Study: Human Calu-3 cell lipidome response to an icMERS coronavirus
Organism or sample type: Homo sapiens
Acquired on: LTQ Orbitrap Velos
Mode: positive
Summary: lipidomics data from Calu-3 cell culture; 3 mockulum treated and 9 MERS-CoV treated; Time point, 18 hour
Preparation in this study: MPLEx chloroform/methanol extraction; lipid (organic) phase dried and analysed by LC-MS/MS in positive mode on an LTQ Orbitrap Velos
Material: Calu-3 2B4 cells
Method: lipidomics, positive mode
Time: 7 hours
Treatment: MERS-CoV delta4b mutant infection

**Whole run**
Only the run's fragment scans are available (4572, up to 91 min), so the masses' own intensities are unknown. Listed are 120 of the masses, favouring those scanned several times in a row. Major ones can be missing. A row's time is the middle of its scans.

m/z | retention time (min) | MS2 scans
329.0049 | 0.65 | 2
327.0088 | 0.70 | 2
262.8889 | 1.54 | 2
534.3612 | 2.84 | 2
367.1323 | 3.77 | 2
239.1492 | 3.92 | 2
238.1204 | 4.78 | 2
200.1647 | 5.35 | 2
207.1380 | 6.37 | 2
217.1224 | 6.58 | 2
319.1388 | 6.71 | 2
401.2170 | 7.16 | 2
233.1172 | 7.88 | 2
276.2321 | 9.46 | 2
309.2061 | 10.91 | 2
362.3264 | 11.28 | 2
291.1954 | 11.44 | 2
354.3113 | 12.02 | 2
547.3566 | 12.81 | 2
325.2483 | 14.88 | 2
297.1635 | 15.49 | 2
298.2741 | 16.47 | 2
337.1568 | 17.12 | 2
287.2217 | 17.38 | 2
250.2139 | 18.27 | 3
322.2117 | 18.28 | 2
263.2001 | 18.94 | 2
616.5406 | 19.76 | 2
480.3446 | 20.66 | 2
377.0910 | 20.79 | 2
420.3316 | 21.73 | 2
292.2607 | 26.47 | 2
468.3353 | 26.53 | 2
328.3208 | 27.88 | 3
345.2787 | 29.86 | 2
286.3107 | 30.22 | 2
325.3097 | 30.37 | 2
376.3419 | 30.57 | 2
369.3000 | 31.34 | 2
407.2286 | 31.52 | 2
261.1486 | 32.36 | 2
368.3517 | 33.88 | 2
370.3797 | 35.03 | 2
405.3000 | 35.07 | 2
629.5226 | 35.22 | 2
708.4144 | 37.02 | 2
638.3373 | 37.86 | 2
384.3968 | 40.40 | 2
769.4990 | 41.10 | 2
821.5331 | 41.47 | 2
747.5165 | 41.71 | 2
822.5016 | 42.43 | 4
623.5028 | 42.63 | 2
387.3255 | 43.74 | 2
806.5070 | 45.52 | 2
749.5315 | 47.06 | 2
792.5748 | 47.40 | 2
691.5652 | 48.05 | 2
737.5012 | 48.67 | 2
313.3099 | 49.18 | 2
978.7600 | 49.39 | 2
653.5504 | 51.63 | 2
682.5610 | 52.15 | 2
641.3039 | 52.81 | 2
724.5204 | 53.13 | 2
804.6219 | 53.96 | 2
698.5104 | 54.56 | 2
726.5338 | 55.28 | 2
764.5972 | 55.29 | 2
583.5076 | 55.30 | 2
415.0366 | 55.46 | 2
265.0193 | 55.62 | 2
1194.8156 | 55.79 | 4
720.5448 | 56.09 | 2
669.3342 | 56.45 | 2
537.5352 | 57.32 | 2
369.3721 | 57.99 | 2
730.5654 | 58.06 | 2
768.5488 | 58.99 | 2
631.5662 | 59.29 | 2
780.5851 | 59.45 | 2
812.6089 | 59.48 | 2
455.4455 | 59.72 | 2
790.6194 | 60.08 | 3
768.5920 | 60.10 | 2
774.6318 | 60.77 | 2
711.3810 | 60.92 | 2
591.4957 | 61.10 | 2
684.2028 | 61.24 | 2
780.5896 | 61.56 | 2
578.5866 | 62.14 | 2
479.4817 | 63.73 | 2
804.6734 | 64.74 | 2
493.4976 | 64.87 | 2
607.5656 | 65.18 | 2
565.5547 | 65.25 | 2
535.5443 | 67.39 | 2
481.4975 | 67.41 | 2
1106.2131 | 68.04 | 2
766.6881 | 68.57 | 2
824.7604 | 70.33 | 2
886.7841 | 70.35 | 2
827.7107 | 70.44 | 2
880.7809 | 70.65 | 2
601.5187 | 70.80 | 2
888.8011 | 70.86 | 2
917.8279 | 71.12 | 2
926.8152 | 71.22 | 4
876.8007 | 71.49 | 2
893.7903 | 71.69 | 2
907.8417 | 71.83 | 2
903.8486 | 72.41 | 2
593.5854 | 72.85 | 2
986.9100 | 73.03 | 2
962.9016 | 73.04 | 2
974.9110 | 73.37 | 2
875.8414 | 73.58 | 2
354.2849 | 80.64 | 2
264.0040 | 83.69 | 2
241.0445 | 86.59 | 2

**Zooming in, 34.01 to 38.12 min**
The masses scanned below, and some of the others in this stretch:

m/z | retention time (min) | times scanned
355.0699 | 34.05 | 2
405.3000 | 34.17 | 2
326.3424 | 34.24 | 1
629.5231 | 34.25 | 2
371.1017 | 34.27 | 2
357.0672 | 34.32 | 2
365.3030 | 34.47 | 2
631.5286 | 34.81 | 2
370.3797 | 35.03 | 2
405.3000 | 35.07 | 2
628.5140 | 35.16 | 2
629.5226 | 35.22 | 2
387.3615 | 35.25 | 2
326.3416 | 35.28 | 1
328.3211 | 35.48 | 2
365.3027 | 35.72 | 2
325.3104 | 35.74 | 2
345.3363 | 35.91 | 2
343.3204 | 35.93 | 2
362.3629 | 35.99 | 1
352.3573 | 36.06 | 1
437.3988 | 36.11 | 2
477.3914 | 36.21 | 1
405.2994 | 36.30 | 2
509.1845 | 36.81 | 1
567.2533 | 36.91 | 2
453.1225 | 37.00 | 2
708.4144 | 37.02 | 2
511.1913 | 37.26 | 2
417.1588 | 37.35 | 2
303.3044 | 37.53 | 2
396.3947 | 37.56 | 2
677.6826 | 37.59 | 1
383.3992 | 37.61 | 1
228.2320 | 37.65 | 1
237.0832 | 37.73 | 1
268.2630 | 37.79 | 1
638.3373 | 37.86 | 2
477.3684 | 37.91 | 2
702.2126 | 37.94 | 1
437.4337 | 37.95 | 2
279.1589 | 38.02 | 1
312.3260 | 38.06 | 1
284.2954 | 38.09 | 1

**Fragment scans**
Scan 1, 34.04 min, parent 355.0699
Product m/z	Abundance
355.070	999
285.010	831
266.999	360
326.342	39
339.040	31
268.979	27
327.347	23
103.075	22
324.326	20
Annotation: Likely siloxane background ion.

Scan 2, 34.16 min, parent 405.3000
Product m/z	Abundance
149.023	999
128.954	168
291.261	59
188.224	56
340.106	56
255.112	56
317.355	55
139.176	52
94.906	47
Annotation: Ion formula probably C25H41O4+. This scan alone may not settle the call.
Fragment ions:
- 149.023 C8H5O3+

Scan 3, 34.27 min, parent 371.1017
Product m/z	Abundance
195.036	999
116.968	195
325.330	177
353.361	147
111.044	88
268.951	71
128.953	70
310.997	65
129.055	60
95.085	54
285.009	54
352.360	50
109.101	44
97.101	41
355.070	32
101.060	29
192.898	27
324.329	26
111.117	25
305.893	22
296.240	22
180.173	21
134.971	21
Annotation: Likely siloxane background ion. This scan alone may not settle the call.

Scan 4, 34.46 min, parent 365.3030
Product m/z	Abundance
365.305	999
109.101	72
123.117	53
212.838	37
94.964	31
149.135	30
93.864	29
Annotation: Ion formula probably C23H41O3+. This scan alone may not settle the call.

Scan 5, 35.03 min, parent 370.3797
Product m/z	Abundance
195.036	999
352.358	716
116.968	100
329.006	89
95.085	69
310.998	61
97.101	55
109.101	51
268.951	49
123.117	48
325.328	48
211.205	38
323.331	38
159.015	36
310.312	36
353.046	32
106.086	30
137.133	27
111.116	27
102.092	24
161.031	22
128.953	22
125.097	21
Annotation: Small ions: 109.101 C8H13+, 97.101 C7H13+, 95.085 C7H11+. Formula: undetermined. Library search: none.

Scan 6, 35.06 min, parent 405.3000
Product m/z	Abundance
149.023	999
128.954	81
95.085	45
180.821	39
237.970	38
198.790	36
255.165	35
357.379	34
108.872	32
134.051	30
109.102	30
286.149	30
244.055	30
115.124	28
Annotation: Ion formula probably C25H41O4+. Class: Benzene and substituted derivatives. This scan alone may not settle the call.
Fragment ions:
- 95.085 C7H11+
- 149.023 C8H5O3+

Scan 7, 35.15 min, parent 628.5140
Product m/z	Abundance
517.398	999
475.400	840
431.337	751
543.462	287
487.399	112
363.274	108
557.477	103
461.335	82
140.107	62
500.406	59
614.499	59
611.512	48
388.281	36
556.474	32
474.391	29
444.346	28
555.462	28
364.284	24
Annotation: Likely inorganic or metal-containing ion. This scan alone may not settle the call.

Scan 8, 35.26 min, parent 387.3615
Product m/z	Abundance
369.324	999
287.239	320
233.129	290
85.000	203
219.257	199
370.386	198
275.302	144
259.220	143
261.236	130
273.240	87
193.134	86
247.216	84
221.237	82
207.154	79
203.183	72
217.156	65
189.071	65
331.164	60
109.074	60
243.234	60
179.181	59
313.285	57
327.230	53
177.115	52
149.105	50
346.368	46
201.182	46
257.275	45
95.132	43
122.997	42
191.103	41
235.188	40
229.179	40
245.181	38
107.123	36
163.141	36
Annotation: Composition C27H47O+; not identified further. This scan alone may not settle the call. Some main peaks are unassigned, so the spectrum may be mixed.

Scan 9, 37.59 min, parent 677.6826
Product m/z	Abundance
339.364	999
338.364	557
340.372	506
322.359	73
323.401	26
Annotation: Ion formula probably C44H87N2O2+. The selected precursor is its M+2 isotope peak.

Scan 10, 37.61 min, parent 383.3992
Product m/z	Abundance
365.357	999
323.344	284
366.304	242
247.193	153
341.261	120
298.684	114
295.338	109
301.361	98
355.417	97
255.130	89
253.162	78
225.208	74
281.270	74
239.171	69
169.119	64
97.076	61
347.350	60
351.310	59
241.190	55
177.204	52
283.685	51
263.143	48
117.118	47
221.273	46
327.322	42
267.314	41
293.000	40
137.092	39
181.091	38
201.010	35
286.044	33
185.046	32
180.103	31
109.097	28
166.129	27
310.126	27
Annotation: Ion formula probably C24H51N2O+. This scan alone may not settle the call.

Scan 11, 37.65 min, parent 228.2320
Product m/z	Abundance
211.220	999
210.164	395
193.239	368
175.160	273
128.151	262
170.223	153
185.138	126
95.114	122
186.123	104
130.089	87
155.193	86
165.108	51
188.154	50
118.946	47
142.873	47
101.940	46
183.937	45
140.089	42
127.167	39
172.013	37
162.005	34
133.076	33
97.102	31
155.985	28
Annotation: Ion formula probably C14H30NO+. Some main peaks are unassigned, so the spectrum may be mixed.

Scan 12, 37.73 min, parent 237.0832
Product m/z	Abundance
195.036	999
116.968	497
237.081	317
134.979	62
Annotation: Likely inorganic or metal-containing ion.

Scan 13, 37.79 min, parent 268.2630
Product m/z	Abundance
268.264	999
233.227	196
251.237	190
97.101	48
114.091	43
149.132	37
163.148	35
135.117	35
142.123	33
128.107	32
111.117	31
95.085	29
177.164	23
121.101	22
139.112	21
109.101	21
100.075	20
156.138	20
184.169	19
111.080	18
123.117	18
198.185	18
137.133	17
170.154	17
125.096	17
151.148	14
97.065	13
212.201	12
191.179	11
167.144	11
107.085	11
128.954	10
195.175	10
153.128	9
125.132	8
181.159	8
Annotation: A weak lead: FA 17:1 amide, C17H33NO, [M+H]+.
Fragment ions:
- 95.085 C7H11+
- 97.065 C6H9O+
- 97.101 C7H13+
- 100.075 C5H10NO+
- 107.085 C8H11+
- 109.101 C8H13+
- 111.080 C7H11O+
- 111.117 C8H15+
- 114.091 C6H12NO+
- 121.101 C9H13+
- 123.117 C9H15+
- 125.096 C8H13O+
- 125.132 C9H17+
- 128.107 C7H14NO+
- 135.117 C10H15+
- 137.133 C10H17+
- 139.112 C9H15O+
- 142.123 C8H16NO+
- 151.148 C11H19+
- 153.128 C10H17O+
- 156.138 C9H18NO+
- 167.144 C11H19O+
- 170.154 C10H20NO+
- 181.159 C12H21O+
- 184.169 C11H22NO+
- 191.179 C14H23+
- 195.175 C13H23O+
- 198.185 C12H24NO+
- 212.201 C13H26NO+
- 233.227 C17H29+
- 251.237 C17H31O+
- 268.264 C17H34NO+ (precursor)

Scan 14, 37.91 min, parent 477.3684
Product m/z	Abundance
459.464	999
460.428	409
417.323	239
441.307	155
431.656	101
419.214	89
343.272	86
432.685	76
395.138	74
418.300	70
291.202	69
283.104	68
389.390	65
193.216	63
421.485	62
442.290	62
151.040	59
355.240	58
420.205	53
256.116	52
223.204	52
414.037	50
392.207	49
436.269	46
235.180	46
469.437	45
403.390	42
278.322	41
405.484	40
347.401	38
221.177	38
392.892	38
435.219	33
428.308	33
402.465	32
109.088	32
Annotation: Ion formula probably C28H49N2O4+. This scan alone may not settle the call.

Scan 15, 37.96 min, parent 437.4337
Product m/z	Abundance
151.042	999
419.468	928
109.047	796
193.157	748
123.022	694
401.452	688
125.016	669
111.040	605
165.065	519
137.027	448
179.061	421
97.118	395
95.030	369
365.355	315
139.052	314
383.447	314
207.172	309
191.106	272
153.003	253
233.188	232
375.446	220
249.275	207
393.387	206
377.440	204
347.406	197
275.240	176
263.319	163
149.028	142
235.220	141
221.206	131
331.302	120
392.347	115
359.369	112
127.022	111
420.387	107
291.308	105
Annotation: Composition C29H57O2+; not identified further. This scan alone may not settle the call. Some main peaks are unassigned, so the spectrum may be mixed.

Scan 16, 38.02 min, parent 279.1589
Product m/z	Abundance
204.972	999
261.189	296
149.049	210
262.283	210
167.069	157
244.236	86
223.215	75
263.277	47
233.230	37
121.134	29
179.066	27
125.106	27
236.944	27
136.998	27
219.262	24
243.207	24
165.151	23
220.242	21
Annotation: Composition C16H23O4+; not identified further. This scan alone may not settle the call. Some main peaks are unassigned, so the spectrum may be mixed.

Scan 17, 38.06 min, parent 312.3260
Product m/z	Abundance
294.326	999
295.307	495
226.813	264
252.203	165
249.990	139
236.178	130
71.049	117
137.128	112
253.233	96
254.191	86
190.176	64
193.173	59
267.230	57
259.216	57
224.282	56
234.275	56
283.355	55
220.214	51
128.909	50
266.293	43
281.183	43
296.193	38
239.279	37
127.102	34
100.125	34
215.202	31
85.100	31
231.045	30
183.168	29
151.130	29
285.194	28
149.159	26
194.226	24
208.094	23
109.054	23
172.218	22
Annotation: Ion formula probably C20H42NO+. This scan alone may not settle the call.

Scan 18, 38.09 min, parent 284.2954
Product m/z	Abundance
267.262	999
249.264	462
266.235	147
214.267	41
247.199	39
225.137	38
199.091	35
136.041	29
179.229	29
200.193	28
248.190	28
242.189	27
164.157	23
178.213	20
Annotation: Ion formula probably C18H38NO+. This scan alone may not settle the call. Some main peaks are unassigned, so the spectrum may be mixed.

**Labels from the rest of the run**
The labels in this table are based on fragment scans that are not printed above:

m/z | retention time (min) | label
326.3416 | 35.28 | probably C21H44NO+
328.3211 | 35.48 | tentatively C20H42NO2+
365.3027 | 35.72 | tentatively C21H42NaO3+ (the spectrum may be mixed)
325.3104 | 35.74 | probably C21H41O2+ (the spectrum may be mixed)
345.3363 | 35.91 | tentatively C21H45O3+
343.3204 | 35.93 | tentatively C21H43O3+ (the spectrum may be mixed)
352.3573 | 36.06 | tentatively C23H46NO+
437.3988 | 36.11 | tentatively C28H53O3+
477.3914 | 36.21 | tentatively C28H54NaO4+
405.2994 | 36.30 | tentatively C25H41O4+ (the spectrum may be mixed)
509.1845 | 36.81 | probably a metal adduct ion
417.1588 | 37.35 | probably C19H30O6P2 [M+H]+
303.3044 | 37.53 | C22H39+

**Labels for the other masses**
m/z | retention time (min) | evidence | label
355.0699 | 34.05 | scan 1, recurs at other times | probably a siloxane background ion (perhaps background, or a peak's tail)
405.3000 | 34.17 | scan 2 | tentatively C25H41O4+
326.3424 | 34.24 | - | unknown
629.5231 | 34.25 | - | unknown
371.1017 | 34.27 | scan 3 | probably a siloxane background ion
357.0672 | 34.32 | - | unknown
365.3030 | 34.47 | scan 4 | tentatively C23H41O3+
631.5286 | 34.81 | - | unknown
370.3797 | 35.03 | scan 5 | unknown
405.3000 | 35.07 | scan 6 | tentatively C25H41O4+
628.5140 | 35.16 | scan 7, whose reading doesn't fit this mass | unknown
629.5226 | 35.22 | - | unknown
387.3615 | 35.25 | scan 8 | probably C27H47O+ (the spectrum may be mixed)
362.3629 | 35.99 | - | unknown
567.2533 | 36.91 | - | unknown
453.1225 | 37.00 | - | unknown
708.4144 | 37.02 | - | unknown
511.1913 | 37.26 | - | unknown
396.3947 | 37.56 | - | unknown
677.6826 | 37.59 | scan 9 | perhaps an isotope peak of C44H87N2O2+
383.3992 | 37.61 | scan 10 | tentatively C24H51N2O+
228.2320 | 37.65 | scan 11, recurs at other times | tentatively C14H30NO+ (the spectrum may be mixed) (perhaps background, or a peak's tail)
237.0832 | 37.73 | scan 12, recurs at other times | probably an inorganic or metal-containing ion (perhaps background, or a peak's tail)
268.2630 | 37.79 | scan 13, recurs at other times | tentatively FA 17:1 amide, C17H33NO [M+H]+, usually a lab contaminant (perhaps background, or a peak's tail)
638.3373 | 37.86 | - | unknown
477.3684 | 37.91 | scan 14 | tentatively C28H49N2O4+
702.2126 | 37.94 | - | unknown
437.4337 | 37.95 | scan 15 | probably C29H57O2+ (the spectrum may be mixed)
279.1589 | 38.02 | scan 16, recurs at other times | probably C16H23O4+ (the spectrum may be mixed) (perhaps background, or a peak's tail)
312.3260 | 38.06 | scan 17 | tentatively C20H42NO+
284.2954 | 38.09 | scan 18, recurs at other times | tentatively C18H38NO+ (the spectrum may be mixed) (perhaps background, or a peak's tail)